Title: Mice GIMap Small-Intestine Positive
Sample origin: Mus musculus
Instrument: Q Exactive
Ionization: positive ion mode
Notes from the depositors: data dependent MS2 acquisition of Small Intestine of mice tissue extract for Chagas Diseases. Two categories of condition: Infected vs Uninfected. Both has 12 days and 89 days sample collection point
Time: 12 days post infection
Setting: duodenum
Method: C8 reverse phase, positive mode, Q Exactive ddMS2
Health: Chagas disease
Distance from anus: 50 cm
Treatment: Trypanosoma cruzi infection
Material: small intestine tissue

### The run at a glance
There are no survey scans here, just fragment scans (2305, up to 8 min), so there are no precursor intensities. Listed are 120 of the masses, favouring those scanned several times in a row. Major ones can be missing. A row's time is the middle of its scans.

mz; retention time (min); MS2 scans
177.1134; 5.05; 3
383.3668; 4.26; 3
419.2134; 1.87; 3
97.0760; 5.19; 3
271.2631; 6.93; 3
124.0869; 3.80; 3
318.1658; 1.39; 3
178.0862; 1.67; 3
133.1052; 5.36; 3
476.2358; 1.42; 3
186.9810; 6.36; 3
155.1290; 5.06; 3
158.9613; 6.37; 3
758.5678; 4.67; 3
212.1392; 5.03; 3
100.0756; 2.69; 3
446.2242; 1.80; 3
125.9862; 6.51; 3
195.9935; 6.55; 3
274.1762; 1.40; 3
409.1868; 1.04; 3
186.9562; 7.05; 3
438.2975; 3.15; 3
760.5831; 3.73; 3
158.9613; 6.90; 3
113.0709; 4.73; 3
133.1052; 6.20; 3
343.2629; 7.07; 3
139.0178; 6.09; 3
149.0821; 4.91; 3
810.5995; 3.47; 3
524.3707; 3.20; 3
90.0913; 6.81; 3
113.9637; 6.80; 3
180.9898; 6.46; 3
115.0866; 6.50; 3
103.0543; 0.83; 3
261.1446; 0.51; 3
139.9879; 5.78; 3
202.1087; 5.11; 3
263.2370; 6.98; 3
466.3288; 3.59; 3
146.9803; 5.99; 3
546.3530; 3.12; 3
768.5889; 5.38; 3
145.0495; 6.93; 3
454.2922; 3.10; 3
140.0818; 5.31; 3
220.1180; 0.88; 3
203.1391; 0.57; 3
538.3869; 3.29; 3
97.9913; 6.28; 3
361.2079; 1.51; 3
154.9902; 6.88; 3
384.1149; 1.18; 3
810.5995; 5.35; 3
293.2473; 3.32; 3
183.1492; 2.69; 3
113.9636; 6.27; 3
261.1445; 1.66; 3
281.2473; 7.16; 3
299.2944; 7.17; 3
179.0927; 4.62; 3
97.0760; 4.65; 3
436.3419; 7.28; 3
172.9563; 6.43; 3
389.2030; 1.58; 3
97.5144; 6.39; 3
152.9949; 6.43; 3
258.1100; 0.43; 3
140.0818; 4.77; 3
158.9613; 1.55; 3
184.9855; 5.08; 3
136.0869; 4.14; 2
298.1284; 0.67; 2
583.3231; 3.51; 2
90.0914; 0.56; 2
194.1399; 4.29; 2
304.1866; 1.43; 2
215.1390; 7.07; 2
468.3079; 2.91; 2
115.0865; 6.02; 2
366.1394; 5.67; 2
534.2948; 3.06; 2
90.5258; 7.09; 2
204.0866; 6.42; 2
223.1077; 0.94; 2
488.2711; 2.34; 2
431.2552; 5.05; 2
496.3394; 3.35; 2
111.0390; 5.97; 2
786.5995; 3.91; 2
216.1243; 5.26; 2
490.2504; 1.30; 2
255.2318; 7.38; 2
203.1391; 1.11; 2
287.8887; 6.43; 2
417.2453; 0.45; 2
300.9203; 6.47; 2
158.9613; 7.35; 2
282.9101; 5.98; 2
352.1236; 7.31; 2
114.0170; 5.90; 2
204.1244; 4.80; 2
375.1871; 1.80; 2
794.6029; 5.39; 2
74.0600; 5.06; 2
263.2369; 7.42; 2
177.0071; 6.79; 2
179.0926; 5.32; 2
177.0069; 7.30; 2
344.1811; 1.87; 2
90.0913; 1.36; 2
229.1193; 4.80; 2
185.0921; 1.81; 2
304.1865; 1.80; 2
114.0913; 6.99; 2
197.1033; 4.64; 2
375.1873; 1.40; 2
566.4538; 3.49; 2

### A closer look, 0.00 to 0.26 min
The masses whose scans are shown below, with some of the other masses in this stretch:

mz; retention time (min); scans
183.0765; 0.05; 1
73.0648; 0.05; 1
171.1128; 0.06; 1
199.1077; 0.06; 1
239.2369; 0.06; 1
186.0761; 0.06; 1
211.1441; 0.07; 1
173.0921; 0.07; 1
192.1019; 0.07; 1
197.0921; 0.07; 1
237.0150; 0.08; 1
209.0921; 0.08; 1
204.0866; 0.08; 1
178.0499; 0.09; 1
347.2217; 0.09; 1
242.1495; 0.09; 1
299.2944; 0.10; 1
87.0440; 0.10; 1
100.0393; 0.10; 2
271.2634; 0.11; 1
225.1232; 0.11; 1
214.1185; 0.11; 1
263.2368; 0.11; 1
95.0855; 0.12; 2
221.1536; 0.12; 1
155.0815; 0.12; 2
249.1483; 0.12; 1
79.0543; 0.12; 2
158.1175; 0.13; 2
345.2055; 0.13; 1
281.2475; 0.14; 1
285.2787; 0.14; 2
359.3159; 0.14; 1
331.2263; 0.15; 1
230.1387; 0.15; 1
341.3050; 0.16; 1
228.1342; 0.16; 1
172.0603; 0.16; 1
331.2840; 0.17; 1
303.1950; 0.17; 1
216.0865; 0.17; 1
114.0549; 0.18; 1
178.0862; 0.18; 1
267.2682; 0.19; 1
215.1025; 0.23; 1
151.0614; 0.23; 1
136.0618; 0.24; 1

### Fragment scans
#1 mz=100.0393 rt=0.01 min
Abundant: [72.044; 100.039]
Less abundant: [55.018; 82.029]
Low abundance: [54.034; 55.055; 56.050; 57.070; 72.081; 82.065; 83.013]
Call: The ion is C4H6NO2+.
Peak formulas, by exact mass:
  100.039 C4H6NO2+ precursor
  82.029 C4H4NO+
  72.044 C3H6NO+
  56.050 C3H6N+
  55.018 C3H3O+

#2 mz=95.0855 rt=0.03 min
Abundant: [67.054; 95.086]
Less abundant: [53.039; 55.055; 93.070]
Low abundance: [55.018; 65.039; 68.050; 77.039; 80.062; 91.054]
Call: The ion is C7H11+. Possibly formed in the source.
Peak formulas, by exact mass:
  95.086 C7H11+ precursor
  67.054 C5H7+
  65.039 C5H5+
  55.055 C4H7+
  53.039 C4H5+

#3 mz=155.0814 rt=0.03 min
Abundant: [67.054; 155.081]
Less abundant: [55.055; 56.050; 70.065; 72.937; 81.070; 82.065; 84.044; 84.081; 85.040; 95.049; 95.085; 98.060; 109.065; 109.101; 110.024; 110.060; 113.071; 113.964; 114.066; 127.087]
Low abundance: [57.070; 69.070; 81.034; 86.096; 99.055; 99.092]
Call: The ion is C7H11N2O2+.
Peak formulas, by exact mass:
  155.081 C7H11N2O2+ precursor
  127.087 C6H11N2O+
  113.071 C5H9N2O+
  110.060 C6H8NO+
  110.024 C5H4NO2+
  99.092 C5H11N2+
  99.055 C4H7N2O+
  98.060 C5H8NO+
  95.049 C6H7O+
  85.040 C3H5N2O+
  84.081 C5H10N+
  84.044 C4H6NO+
  82.065 C5H8N+
  81.070 C6H9+
  81.034 C5H5O+
  70.065 C4H8N+
  69.070 C5H9+
  67.054 C5H7+
  57.070 C4H9+
  56.050 C3H6N+
  55.055 C4H7+

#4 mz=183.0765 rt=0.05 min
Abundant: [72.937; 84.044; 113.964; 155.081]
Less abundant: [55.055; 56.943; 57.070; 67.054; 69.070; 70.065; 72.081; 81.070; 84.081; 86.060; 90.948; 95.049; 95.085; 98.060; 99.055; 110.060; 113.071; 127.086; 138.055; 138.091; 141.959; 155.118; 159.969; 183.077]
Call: Best ion formula, uncertain: C8H11N2O3+. The call may need more than this one scan.

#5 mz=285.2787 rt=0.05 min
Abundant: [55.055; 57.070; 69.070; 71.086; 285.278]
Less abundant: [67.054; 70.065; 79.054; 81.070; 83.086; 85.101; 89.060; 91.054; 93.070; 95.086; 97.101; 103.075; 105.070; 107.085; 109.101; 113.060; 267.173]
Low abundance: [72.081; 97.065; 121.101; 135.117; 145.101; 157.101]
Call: The ion is C18H37O2+. Class: Fatty Acyls.
Peak formulas, by exact mass:
  285.278 C18H37O2+ precursor
  135.117 C10H15+
  121.101 C9H13+
  109.101 C8H13+
  107.085 C8H11+
  103.075 C5H11O2+
  97.101 C7H13+
  97.065 C6H9O+
  95.086 C7H11+
  93.070 C7H9+
  85.101 C6H13+
  83.086 C6H11+
  81.070 C6H9+
  79.054 C6H7+
  71.086 C5H11+
  69.070 C5H9+
  67.054 C5H7+
  57.070 C4H9+
  55.055 C4H7+

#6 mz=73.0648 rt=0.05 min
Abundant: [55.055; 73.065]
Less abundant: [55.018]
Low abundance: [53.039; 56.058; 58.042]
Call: C4H9O+; most likely C4H8O as [M+H]+. No structure assigned.
Ranked candidates for C4H8O [M+H]+:
  Tetrahydrofuran, C1CCOC1, p=34%
  Butanone, CCC(C)=O, p=8%
  2-methylpropanal, CC(C)C=O, p=6%
  Cyclobutanol, OC1CCC1, p=3%
  not listed, p=49%
Peak formulas, by exact mass:
  73.065 C4H9O+ precursor
  55.055 C4H7+

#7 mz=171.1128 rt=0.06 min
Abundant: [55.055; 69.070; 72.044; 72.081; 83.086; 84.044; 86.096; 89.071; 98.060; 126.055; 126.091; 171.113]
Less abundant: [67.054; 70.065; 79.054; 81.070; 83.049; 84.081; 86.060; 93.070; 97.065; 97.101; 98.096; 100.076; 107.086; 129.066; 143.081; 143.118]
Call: C8H15N2O2+; most likely C8H14N2O2 as [M+H]+. No structure assigned.
Ranked candidates for C8H14N2O2 [M+H]+:
  2-methyl-5-propan-2-yl-2,5-dihydropyrazine-3,6-diol, CC1N=C(O)C(C(C)C)N=C1O, p=36%
  not listed, p=64%
Peak formulas, by exact mass:
  171.113 C8H15N2O2+ precursor
  143.118 C7H15N2O+
  143.081 C6H11N2O2+
  129.066 C5H9N2O2+
  126.091 C7H12NO+
  126.055 C6H8NO2+
  100.076 C5H10NO+
  98.096 C6H12N+
  98.060 C5H8NO+
  97.101 C7H13+
  97.065 C6H9O+
  93.070 C7H9+
  89.071 C3H9N2O+
  86.096 C5H12N+
  86.060 C4H8NO+
  84.081 C5H10N+
  84.044 C4H6NO+
  83.086 C6H11+
  83.049 C5H7O+
  81.070 C6H9+
  79.054 C6H7+
  72.081 C4H10N+
  72.044 C3H6NO+
  70.065 C4H8N+
  69.070 C5H9+
  67.054 C5H7+
  55.055 C4H7+

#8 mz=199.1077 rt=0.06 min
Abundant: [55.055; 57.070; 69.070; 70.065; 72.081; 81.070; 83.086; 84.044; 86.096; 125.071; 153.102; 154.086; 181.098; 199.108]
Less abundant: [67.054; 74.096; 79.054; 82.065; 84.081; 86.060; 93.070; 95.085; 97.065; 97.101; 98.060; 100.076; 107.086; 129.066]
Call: The ion is C9H15N2O3+.
Peak formulas, by exact mass:
  199.108 C9H15N2O3+ precursor
  181.098 C9H13N2O2+
  154.086 C8H12NO2+
  153.102 C8H13N2O+
  129.066 C5H9N2O2+
  125.071 C6H9N2O+
  107.086 C8H11+
  100.076 C5H10NO+
  98.060 C5H8NO+
  97.101 C7H13+
  97.065 C6H9O+
  95.085 C7H11+
  93.070 C7H9+
  86.096 C5H12N+
  86.060 C4H8NO+
  84.081 C5H10N+
  84.044 C4H6NO+
  83.086 C6H11+
  82.065 C5H8N+
  81.070 C6H9+
  79.054 C6H7+
  74.096 C4H12N+
  72.081 C4H10N+
  70.065 C4H8N+
  69.070 C5H9+
  67.054 C5H7+
  57.070 C4H9+
  55.055 C4H7+

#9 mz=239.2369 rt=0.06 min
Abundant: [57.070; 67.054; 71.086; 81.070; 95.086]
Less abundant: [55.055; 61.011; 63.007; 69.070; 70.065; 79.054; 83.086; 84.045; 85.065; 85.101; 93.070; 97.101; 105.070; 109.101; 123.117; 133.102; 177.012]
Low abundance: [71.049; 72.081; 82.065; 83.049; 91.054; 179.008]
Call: Level 4: C16H31O+.
Peak formulas, by exact mass:
  123.117 C9H15+
  109.101 C8H13+
  97.101 C7H13+
  95.086 C7H11+
  93.070 C7H9+
  85.101 C6H13+
  85.065 C5H9O+
  83.086 C6H11+
  83.049 C5H7O+
  81.070 C6H9+
  79.054 C6H7+
  71.086 C5H11+
  71.049 C4H7O+
  69.070 C5H9+
  67.054 C5H7+
  57.070 C4H9+
  55.055 C4H7+

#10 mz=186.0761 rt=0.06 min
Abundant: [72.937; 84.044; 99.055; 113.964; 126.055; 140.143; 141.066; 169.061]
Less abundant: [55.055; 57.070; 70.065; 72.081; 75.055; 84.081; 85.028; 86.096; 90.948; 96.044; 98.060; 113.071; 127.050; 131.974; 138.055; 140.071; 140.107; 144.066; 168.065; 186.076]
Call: The ion is C8H12NO4+. Some main peaks are unassigned, so the spectrum may be mixed.

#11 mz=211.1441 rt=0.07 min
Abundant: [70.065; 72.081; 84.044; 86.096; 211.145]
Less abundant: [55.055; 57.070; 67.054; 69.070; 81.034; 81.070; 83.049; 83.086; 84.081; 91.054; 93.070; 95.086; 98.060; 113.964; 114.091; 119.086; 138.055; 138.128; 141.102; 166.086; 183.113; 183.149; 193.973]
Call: Likely Cyclo(proline-leucine), CC(C)CC1NC(=O)C2CCCN2C1=O or a close isomer (C11H18N2O2, [M+H]+).
Ranked candidates for C11H18N2O2 [M+H]+:
  Cyclo(proline-leucine), CC(C)CC1NC(=O)C2CCCN2C1=O, p=35%
  not listed, p=65%
Peak formulas, by exact mass:
  211.145 C11H19N2O2+ precursor
  183.149 C10H19N2O+
  183.113 C9H15N2O2+
  166.086 C9H12NO2+
  141.102 C7H13N2O+
  138.128 C9H16N+
  138.055 C7H8NO2+
  119.086 C9H11+
  114.091 C6H12NO+
  98.060 C5H8NO+
  95.086 C7H11+
  93.070 C7H9+
  91.054 C7H7+
  86.096 C5H12N+
  84.081 C5H10N+
  84.044 C4H6NO+
  83.086 C6H11+
  83.049 C5H7O+
  81.070 C6H9+
  81.034 C5H5O+
  72.081 C4H10N+
  70.065 C4H8N+
  69.070 C5H9+
  67.054 C5H7+
  57.070 C4H9+
  55.055 C4H7+

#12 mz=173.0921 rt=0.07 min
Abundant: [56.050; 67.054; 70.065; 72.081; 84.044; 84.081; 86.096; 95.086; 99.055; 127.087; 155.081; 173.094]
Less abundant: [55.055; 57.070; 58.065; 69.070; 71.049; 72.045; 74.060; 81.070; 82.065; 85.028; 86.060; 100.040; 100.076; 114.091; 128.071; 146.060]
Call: C7H13N2O3+; most likely C7H12N2O3 as [M+H]+. No structure assigned.
Peak formulas, by exact mass:
  173.094 C7H13N2O3+ precursor
  155.081 C7H11N2O2+
  128.071 C6H10NO2+
  127.087 C6H11N2O+
  114.091 C6H12NO+
  100.076 C5H10NO+
  100.040 C4H6NO2+
  99.055 C4H7N2O+
  86.096 C5H12N+
  86.060 C4H8NO+
  85.028 C4H5O2+
  84.081 C5H10N+
  84.044 C4H6NO+
  82.065 C5H8N+
  81.070 C6H9+
  74.060 C3H8NO+
  72.081 C4H10N+
  72.045 C3H6NO+
  71.049 C4H7O+
  70.065 C4H8N+
  69.070 C5H9+
  67.054 C5H7+
  58.065 C3H8N+
  57.070 C4H9+
  56.050 C3H6N+
  55.055 C4H7+

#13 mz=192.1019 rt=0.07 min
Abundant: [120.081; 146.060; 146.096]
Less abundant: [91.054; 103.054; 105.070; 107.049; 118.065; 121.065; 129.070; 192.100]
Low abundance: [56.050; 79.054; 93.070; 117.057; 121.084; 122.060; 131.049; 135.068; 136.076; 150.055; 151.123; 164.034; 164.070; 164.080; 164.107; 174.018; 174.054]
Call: The ion is C11H14NO2+.
Peak formulas, by exact mass:
  192.100 C11H14NO2+ precursor
  164.070 C9H10NO2+
  150.055 C8H8NO2+
  146.096 C10H12N+
  146.060 C9H8NO+
  136.076 C8H10NO+
  131.049 C9H7O+
  129.070 C10H9+
  122.060 C7H8NO+
  121.065 C8H9O+
  120.081 C8H10N+
  118.065 C8H8N+
  107.049 C7H7O+
  105.070 C8H9+
  103.054 C8H7+
  91.054 C7H7+
  79.054 C6H7+

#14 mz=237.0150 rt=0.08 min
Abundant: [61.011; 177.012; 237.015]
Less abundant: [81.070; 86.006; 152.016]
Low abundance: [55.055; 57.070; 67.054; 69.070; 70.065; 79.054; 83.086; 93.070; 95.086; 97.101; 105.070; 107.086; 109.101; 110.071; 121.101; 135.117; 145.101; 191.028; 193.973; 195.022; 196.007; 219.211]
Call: Tentatively 2-(4,5-dihydro-1,3-thiazol-2-yl)-1,3-benzothiazol-6-ol, Oc1ccc2nc(C3=NCCS3)sc2c1 (C10H8N2OS2, [M+H]+).
Ranked candidates for C10H8N2OS2 [M+H]+:
  2-(4,5-dihydro-1,3-thiazol-2-yl)-1,3-benzothiazol-6-ol, Oc1ccc2nc(C3=NCCS3)sc2c1, p=51%
  2-(4,5-dihydro-1,3-thiazol-2-yl)-1,2-benzothiazol-3-one, O=c1c2ccccc2sn1C1=NCCS1, p=4%
  2-(4,5-dihydro-1,3-thiazol-2-yl)-1,3-benzothiazol-4-ol, Oc1cccc2sc(C3=NCCS3)nc12, p=4%
  not listed, p=41%
Peak formulas, by exact mass:
  237.015 C10H9N2OS2+ precursor
  191.028 C9H7N2OS+
  177.012 C8H5N2OS+
  152.016 C7H6NOS+
  86.006 C3H4NS+
  79.054 C6H7+
  61.011 C2H5S+

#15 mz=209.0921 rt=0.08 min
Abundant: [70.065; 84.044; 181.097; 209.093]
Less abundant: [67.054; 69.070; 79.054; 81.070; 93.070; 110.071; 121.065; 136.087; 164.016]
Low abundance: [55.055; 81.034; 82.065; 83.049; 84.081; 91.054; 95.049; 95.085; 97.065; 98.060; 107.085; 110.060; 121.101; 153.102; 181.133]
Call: Best ion formula, uncertain: C10H13N2O3+.
Ranked candidates:
  Cyclo(Pro-Glu), O=C(O)CCC1NC(=O)C2CCCN2C1=O as [M+H-H2O]+, p=39%
  1,7-diazatricyclo[7.3.0.03,7]dodecane-2,6,8-trione, O=C1C2CCC(=O)N2C(=O)C2CCCN12 as [M+H]+, p=7%
  PyroGlu-Pro, O=C1CCC(C(=O)N2CCCC2C(=O)O)N1 as [M+H-H2O]+, p=4%
  not listed, p=50%
Peak formulas, by exact mass:
  209.093 C10H13N2O3+ precursor
  181.097 C9H13N2O2+
  153.102 C8H13N2O+
  121.101 C9H13+
  121.065 C8H9O+
  110.060 C6H8NO+
  107.085 C8H11+
  98.060 C5H8NO+
  97.065 C6H9O+
  95.085 C7H11+
  95.049 C6H7O+
  93.070 C7H9+
  91.054 C7H7+
  84.081 C5H10N+
  84.044 C4H6NO+
  83.049 C5H7O+
  82.065 C5H8N+
  81.070 C6H9+
  81.034 C5H5O+
  79.054 C6H7+
  70.065 C4H8N+
  69.070 C5H9+
  67.054 C5H7+
  55.055 C4H7+

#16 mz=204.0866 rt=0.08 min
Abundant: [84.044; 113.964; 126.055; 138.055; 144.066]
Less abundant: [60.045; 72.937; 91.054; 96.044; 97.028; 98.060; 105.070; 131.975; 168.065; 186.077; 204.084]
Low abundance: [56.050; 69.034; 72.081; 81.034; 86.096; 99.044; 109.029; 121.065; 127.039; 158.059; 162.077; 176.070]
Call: Tentatively N-acetylglucosamine, CC(=O)NC1C(O)OC(CO)C(O)C1O (C8H15NO6, [M+H-H2O]+).
Ranked candidates:
  N-acetylglucosamine, CC(=O)NC1C(O)OC(CO)C(O)C1O as [M+H-H2O]+, p=55%
  N-Acetyl-glucopyranosylamine, CC(=O)NC1OC(CO)C(O)C(O)C1O as [M+H-H2O]+, p=10%
  CC1=NC2C(O1)OC(CO)C(O)C2O as [M+H]+, p=4%
  not listed, p=31%
Peak formulas, by exact mass:
  204.084 C8H14NO5+ precursor
  186.077 C8H12NO4+
  168.065 C8H10NO3+
  162.077 C6H12NO4+
  144.066 C6H10NO3+
  138.055 C7H8NO2+
  127.039 C6H7O3+
  126.055 C6H8NO2+
  109.029 C6H5O2+
  99.044 C5H7O2+
  98.060 C5H8NO+
  97.028 C5H5O2+
  96.044 C5H6NO+
  91.054 C7H7+
  86.096 C5H12N+
  84.044 C4H6NO+
  81.034 C5H5O+
  72.081 C4H10N+
  69.034 C4H5O+
  60.045 C2H6NO+
  56.050 C3H6N+

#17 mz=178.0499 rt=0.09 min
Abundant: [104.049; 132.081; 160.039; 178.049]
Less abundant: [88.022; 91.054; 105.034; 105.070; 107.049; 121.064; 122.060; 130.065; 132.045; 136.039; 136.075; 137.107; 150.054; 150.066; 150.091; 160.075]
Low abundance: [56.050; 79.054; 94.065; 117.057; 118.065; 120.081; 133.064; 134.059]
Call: The ion is C9H8NO3+.
Peak formulas, by exact mass:
  178.049 C9H8NO3+ precursor
  160.039 C9H6NO2+
  150.054 C8H8NO2+
  136.039 C7H6NO2+
  134.059 C8H8NO+
  132.045 C8H6NO+
  122.060 C7H8NO+
  107.049 C7H7O+
  105.034 C7H5O+
  104.049 C7H6N+
  94.065 C6H8N+
  91.054 C7H7+
  79.054 C6H7+

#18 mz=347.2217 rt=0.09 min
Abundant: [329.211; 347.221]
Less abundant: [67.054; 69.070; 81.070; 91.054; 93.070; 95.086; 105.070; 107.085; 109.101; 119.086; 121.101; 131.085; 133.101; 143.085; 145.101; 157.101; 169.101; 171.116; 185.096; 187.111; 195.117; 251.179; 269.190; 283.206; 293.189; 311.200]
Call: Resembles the [M+H-H2O]+ spectrum of Gitoxigenin (CC12CCC(O)CC1CCC1C2CCC2(C)C(C3=CC(=O)OC3)C(O)CC12O, m/z 373.2373); the precursor differs by -C2H2. Ion formula C21H31O4+. The link is tentative.
Peak formulas, by exact mass:
  347.221 C21H31O4+ precursor
  329.211 C21H29O3+
  311.200 C21H27O2+
  293.189 C21H25O+
  283.206 C20H27O+
  171.116 C13H15+
  169.101 C13H13+
  157.101 C12H13+
  145.101 C11H13+
  143.085 C11H11+
  133.101 C10H13+
  131.085 C10H11+
  121.101 C9H13+
  119.086 C9H11+
  109.101 C8H13+
  107.085 C8H11+
  105.070 C8H9+
  95.086 C7H11+
  93.070 C7H9+
  91.054 C7H7+
  81.070 C6H9+
  69.070 C5H9+
  67.054 C5H7+

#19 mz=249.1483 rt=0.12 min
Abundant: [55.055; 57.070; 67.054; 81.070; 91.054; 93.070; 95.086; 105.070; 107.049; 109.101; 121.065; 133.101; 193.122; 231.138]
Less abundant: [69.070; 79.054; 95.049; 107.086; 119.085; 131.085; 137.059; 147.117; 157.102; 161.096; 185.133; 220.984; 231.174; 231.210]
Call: Level 4: C15H21O3+.
Peak formulas, by exact mass:
  231.138 C15H19O2+
  193.122 C12H17O2+
  185.133 C14H17+
  161.096 C11H13O+
  157.102 C12H13+
  147.117 C11H15+
  137.059 C8H9O2+
  133.101 C10H13+
  131.085 C10H11+
  121.065 C8H9O+
  119.085 C9H11+
  109.101 C8H13+
  107.086 C8H11+
  107.049 C7H7O+
  105.070 C8H9+
  95.086 C7H11+
  95.049 C6H7O+
  93.070 C7H9+
  91.054 C7H7+
  81.070 C6H9+
  79.054 C6H7+
  69.070 C5H9+
  67.054 C5H7+
  57.070 C4H9+
  55.055 C4H7+

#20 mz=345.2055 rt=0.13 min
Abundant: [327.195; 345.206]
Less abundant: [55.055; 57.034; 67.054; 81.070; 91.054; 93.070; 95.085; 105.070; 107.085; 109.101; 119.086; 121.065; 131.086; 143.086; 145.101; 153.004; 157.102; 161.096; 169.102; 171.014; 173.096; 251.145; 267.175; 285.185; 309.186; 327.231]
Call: The ion is C21H29O4+.
Ranked candidates:
  CC(=O)C1CCC2C3C(=O)CC4CC(=O)CCC4(C)C3C(=O)CC12C as [M+H]+, p=8%
  Poststerone, CC(=O)C1CCC2(O)C3=CC(=O)C4CC(O)C(O)CC4(C)C3CCC12C as [M+H-H2O]+, p=7%
  not listed, p=85%
Peak formulas, by exact mass:
  345.206 C21H29O4+ precursor
  327.195 C21H27O3+
  309.186 C21H25O2+
  285.185 C19H25O2+
  267.175 C19H23O+
  173.096 C12H13O+
  169.102 C13H13+
  161.096 C11H13O+
  157.102 C12H13+
  145.101 C11H13+
  143.086 C11H11+
  131.086 C10H11+
  121.065 C8H9O+
  119.086 C9H11+
  109.101 C8H13+
  107.085 C8H11+
  105.070 C8H9+
  95.085 C7H11+
  93.070 C7H9+
  91.054 C7H7+
  81.070 C6H9+
  67.054 C5H7+
  57.034 C3H5O+
  55.055 C4H7+

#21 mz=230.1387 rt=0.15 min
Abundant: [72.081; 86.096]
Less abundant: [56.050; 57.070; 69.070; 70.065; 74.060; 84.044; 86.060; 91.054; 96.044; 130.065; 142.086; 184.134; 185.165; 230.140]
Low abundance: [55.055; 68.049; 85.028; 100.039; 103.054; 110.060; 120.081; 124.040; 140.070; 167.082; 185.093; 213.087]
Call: C11H20NO4+; most likely C11H19NO4 as [M+H]+. No structure assigned.
Ranked candidates for C11H19NO4 [M+H]+:
  CCC(C)C(=O)C(=O)NC(C(=O)O)C(C)C (in silico), p=14%
  3-methyl-2-[(4-methyl-2-oxopentanoyl)amino]butanoic acid, CC(C)CC(=O)C(=O)NC(C(=O)O)C(C)C (in silico), p=3%
  CCCCC(=O)C(=O)NC(C(=O)O)C(C)C (in silico), p=3%
  not listed, p=80%
Peak formulas, by exact mass:
  230.140 C11H20NO4+ precursor
  184.134 C10H18NO2+
  142.086 C7H12NO2+
  140.070 C7H10NO2+
  130.065 C9H8N+
  124.040 C6H6NO2+
  120.081 C8H10N+
  110.060 C6H8NO+
  103.054 C8H7+
  100.039 C4H6NO2+
  96.044 C5H6NO+
  91.054 C7H7+
  86.096 C5H12N+
  86.060 C4H8NO+
  85.028 C4H5O2+
  84.044 C4H6NO+
  74.060 C3H8NO+
  72.081 C4H10N+
  70.065 C4H8N+
  69.070 C5H9+
  68.049 C4H6N+
  57.070 C4H9+
  56.050 C3H6N+
  55.055 C4H7+

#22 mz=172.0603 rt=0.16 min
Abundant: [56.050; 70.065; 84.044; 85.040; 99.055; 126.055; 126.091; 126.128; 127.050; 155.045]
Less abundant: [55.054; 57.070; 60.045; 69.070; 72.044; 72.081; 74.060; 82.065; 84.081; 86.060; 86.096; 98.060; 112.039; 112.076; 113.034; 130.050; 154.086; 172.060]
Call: The ion is C7H10NO4+.
Ranked candidates:
  N-acetyl-dl-glutamic acid, CC(=O)NC(CCC(=O)O)C(=O)O as [M+H-H2O]+, p=24%
  2-(ethynylamino)pentanedioic acid, C#CNC(CCC(=O)O)C(=O)O as [M+H]+, p=6%
  CC(=O)C(=O)NC(C(=O)O)C(C)O as [M+H-H2O]+ (in silico), p=4%
  not listed, p=66%
Peak formulas, by exact mass:
  172.060 C7H10NO4+ precursor
  130.050 C5H8NO3+
  126.055 C6H8NO2+
  112.039 C5H6NO2+
  98.060 C5H8NO+
  86.060 C4H8NO+
  84.081 C5H10N+
  84.044 C4H6NO+
  82.065 C5H8N+
  74.060 C3H8NO+
  72.081 C4H10N+
  72.044 C3H6NO+
  70.065 C4H8N+
  69.070 C5H9+
  60.045 C2H6NO+
  57.070 C4H9+
  56.050 C3H6N+
  55.054 C4H7+

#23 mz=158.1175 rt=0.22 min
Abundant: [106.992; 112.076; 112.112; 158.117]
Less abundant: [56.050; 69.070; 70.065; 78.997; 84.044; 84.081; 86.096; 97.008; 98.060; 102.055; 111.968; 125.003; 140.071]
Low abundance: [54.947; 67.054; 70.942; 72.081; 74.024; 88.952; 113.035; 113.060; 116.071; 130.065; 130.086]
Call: The ion is C8H16NO2+.
Peak formulas, by exact mass:
  158.117 C8H16NO2+ precursor
  130.086 C6H12NO2+
  116.071 C5H10NO2+
  113.060 C6H9O2+
  112.112 C7H14N+
  112.076 C6H10NO+
  102.055 C4H8NO2+
  98.060 C5H8NO+
  86.096 C5H12N+
  84.081 C5H10N+
  84.044 C4H6NO+
  74.024 C2H4NO2+
  72.081 C4H10N+
  70.065 C4H8N+
  69.070 C5H9+
  67.054 C5H7+
  56.050 C3H6N+

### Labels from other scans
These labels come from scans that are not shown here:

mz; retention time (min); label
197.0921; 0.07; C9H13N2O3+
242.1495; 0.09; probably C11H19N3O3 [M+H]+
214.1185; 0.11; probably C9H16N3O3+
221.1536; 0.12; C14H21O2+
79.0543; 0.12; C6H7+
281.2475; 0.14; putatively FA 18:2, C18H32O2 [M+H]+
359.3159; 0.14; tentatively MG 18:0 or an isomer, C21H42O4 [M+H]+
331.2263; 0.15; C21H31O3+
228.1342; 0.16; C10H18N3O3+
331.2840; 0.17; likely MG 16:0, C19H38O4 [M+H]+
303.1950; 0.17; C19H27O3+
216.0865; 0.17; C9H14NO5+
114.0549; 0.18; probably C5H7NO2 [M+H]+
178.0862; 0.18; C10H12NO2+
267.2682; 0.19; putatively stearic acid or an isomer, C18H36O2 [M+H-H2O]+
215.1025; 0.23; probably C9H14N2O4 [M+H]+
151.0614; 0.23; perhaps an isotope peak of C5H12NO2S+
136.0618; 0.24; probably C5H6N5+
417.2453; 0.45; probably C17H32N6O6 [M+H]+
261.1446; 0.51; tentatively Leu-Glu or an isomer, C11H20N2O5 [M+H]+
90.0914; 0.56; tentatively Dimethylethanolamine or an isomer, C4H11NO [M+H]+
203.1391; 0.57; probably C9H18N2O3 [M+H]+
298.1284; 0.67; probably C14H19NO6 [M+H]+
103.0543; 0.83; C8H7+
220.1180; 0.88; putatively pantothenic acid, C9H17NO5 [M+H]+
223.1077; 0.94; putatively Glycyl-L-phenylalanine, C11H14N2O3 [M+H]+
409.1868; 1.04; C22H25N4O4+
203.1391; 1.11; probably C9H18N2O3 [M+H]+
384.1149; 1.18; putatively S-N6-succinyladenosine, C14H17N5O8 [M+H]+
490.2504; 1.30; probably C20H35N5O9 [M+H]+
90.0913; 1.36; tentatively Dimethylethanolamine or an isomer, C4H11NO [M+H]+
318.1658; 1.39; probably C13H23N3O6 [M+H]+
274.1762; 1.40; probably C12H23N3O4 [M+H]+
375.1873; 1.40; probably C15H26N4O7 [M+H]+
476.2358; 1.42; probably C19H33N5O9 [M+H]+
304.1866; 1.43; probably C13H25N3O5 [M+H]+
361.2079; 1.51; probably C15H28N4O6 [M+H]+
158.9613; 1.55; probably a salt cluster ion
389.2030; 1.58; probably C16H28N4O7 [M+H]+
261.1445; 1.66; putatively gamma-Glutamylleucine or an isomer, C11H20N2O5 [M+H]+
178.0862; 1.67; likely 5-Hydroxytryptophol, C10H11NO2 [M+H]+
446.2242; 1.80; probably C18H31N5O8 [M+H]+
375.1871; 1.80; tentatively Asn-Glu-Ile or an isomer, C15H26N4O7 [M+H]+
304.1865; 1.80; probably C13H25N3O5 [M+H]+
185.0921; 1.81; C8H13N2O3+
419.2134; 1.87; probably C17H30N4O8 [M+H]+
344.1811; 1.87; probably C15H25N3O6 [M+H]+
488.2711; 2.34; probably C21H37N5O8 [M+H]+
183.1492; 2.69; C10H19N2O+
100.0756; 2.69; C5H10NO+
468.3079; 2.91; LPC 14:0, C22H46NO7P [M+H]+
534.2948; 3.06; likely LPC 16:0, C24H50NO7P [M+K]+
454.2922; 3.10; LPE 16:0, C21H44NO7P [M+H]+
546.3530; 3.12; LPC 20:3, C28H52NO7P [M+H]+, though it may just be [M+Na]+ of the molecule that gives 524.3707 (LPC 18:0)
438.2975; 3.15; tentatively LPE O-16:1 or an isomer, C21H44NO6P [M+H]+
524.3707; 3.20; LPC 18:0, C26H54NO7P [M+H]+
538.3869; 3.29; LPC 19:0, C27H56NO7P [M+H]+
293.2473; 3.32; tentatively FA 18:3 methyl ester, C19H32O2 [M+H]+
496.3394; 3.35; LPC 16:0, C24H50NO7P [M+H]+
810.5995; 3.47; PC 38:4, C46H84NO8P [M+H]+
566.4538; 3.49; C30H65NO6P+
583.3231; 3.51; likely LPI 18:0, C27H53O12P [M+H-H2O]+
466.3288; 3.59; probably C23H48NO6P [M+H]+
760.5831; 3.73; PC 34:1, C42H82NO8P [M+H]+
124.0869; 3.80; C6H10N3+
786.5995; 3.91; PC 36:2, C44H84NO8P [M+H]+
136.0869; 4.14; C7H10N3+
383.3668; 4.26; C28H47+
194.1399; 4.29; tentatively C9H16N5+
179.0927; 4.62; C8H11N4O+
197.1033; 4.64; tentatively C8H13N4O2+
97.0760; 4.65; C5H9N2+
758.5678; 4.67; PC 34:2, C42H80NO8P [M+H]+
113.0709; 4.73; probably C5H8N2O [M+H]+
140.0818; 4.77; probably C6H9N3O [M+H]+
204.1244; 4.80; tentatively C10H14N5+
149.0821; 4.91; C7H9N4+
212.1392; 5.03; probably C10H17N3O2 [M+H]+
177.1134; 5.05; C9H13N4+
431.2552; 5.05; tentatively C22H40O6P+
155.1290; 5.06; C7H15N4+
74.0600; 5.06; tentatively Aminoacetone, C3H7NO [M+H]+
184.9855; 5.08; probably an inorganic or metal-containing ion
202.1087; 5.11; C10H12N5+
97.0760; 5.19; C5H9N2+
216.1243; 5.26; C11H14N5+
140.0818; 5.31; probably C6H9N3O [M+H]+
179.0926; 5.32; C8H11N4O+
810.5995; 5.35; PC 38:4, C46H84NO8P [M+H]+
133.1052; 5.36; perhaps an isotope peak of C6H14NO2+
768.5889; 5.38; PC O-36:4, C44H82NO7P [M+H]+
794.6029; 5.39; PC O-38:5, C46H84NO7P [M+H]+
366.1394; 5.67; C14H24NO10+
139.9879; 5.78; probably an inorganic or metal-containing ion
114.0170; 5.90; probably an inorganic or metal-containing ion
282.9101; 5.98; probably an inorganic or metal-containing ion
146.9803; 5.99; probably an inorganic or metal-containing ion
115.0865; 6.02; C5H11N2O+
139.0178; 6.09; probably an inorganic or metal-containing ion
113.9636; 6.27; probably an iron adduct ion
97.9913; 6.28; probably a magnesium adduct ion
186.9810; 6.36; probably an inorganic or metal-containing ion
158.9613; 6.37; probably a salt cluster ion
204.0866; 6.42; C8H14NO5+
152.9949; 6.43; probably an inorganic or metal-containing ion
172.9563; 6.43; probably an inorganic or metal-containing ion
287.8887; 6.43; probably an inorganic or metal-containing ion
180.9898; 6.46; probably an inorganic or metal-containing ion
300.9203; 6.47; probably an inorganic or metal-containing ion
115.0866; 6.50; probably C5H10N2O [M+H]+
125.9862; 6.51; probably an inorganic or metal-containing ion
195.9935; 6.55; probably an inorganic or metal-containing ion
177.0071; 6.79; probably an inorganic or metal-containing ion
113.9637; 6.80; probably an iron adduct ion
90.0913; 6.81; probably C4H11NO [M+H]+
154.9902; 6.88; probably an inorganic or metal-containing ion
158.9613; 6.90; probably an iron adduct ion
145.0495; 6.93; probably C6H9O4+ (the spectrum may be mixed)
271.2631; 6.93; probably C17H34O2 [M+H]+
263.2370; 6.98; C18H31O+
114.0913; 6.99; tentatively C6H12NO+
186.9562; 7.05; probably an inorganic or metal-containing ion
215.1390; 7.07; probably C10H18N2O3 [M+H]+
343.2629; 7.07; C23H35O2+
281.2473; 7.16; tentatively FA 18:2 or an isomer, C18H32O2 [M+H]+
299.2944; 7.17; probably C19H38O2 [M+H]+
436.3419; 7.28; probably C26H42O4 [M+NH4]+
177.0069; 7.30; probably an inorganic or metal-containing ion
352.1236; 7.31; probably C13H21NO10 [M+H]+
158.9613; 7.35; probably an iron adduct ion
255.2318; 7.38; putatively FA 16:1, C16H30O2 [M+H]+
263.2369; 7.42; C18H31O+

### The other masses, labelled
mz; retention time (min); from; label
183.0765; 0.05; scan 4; tentatively C8H11N2O3+
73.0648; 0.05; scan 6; probably C4H8O [M+H]+
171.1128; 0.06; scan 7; probably C8H14N2O2 [M+H]+
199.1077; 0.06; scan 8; C9H15N2O3+
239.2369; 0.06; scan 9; C16H31O+
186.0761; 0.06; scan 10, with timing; probably [M+H-2H2O]+ of the molecule that gives 204.0866 (tentatively N-acetylglucosamine)
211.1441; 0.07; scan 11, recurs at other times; likely Cyclo(proline-leucine) or an isomer, C11H18N2O2 [M+H]+ (perhaps background, or a peak's tail)
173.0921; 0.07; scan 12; probably C7H12N2O3 [M+H]+
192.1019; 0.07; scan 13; C11H14NO2+
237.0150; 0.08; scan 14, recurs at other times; tentatively 2-(4,5-dihydro-1,3-thiazol-2-yl)-1,3-benzothiazol-6-ol, C10H8N2OS2 [M+H]+ (perhaps background, or a peak's tail)
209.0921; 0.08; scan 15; tentatively C10H13N2O3+
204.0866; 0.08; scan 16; tentatively N-acetylglucosamine, C8H15NO6 [M+H-H2O]+
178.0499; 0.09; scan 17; C9H8NO3+
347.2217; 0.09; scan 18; C21H31O4+
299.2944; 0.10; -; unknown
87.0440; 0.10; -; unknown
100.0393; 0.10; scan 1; C4H6NO2+
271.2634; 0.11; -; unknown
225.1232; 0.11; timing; probably [M+H-NH3]+ of the molecule that gives 242.1495 (C11H19N3O3)
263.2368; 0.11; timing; probably [M+H-H2O]+ of the molecule that gives 281.2475 (putatively FA 18:2)
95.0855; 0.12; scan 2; C7H11+
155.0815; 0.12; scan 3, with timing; probably [M+H-H2O]+ of the molecule that gives 173.0921 (C7H12N2O3)
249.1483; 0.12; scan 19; C15H21O3+
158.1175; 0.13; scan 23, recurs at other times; C8H16NO2+ (perhaps background, or a peak's tail)
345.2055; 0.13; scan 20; C21H29O4+
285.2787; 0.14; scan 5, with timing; probably [M+H]+ of the molecule that gives 267.2682 (putatively stearic acid or an isomer)
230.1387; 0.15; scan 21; probably C11H19NO4 [M+H]+
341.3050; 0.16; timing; probably [M+H-H2O]+ of the molecule that gives 359.3159 (tentatively MG 18:0 or an isomer)
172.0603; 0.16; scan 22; C7H10NO4+
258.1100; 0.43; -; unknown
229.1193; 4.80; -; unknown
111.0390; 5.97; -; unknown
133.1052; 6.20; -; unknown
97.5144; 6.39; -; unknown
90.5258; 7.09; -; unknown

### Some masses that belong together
- At 0.07 min, 2 masses probably come from one molecule, C7H12N2O3: 173.0921 [M+H]+ and 155.0815 [M+H-H2O]+.
- At 0.08 min, 2 masses probably come from one molecule, tentatively N-acetylglucosamine (C8H15NO6): 204.0866 [M+H-H2O]+ and 186.0761 [M+H-2H2O]+.
- At 0.09 min, 2 masses probably come from one molecule, C11H19N3O3: 242.1495 [M+H]+ and 225.1232 [M+H-NH3]+.
- At 0.14 min, 2 masses probably come from one molecule, putatively FA 18:2 (C18H32O2): 281.2475 [M+H]+ and 263.2368 [M+H-H2O]+.
- At 0.14 min, 2 masses probably come from one molecule, tentatively MG 18:0 or an isomer (C21H42O4): 359.3159 [M+H]+ and 341.3050 [M+H-H2O]+.
- At 0.19 min, 2 masses probably come from one molecule, putatively stearic acid or an isomer (C18H36O2): 267.2682 [M+H-H2O]+ and 285.2787 [M+H]+.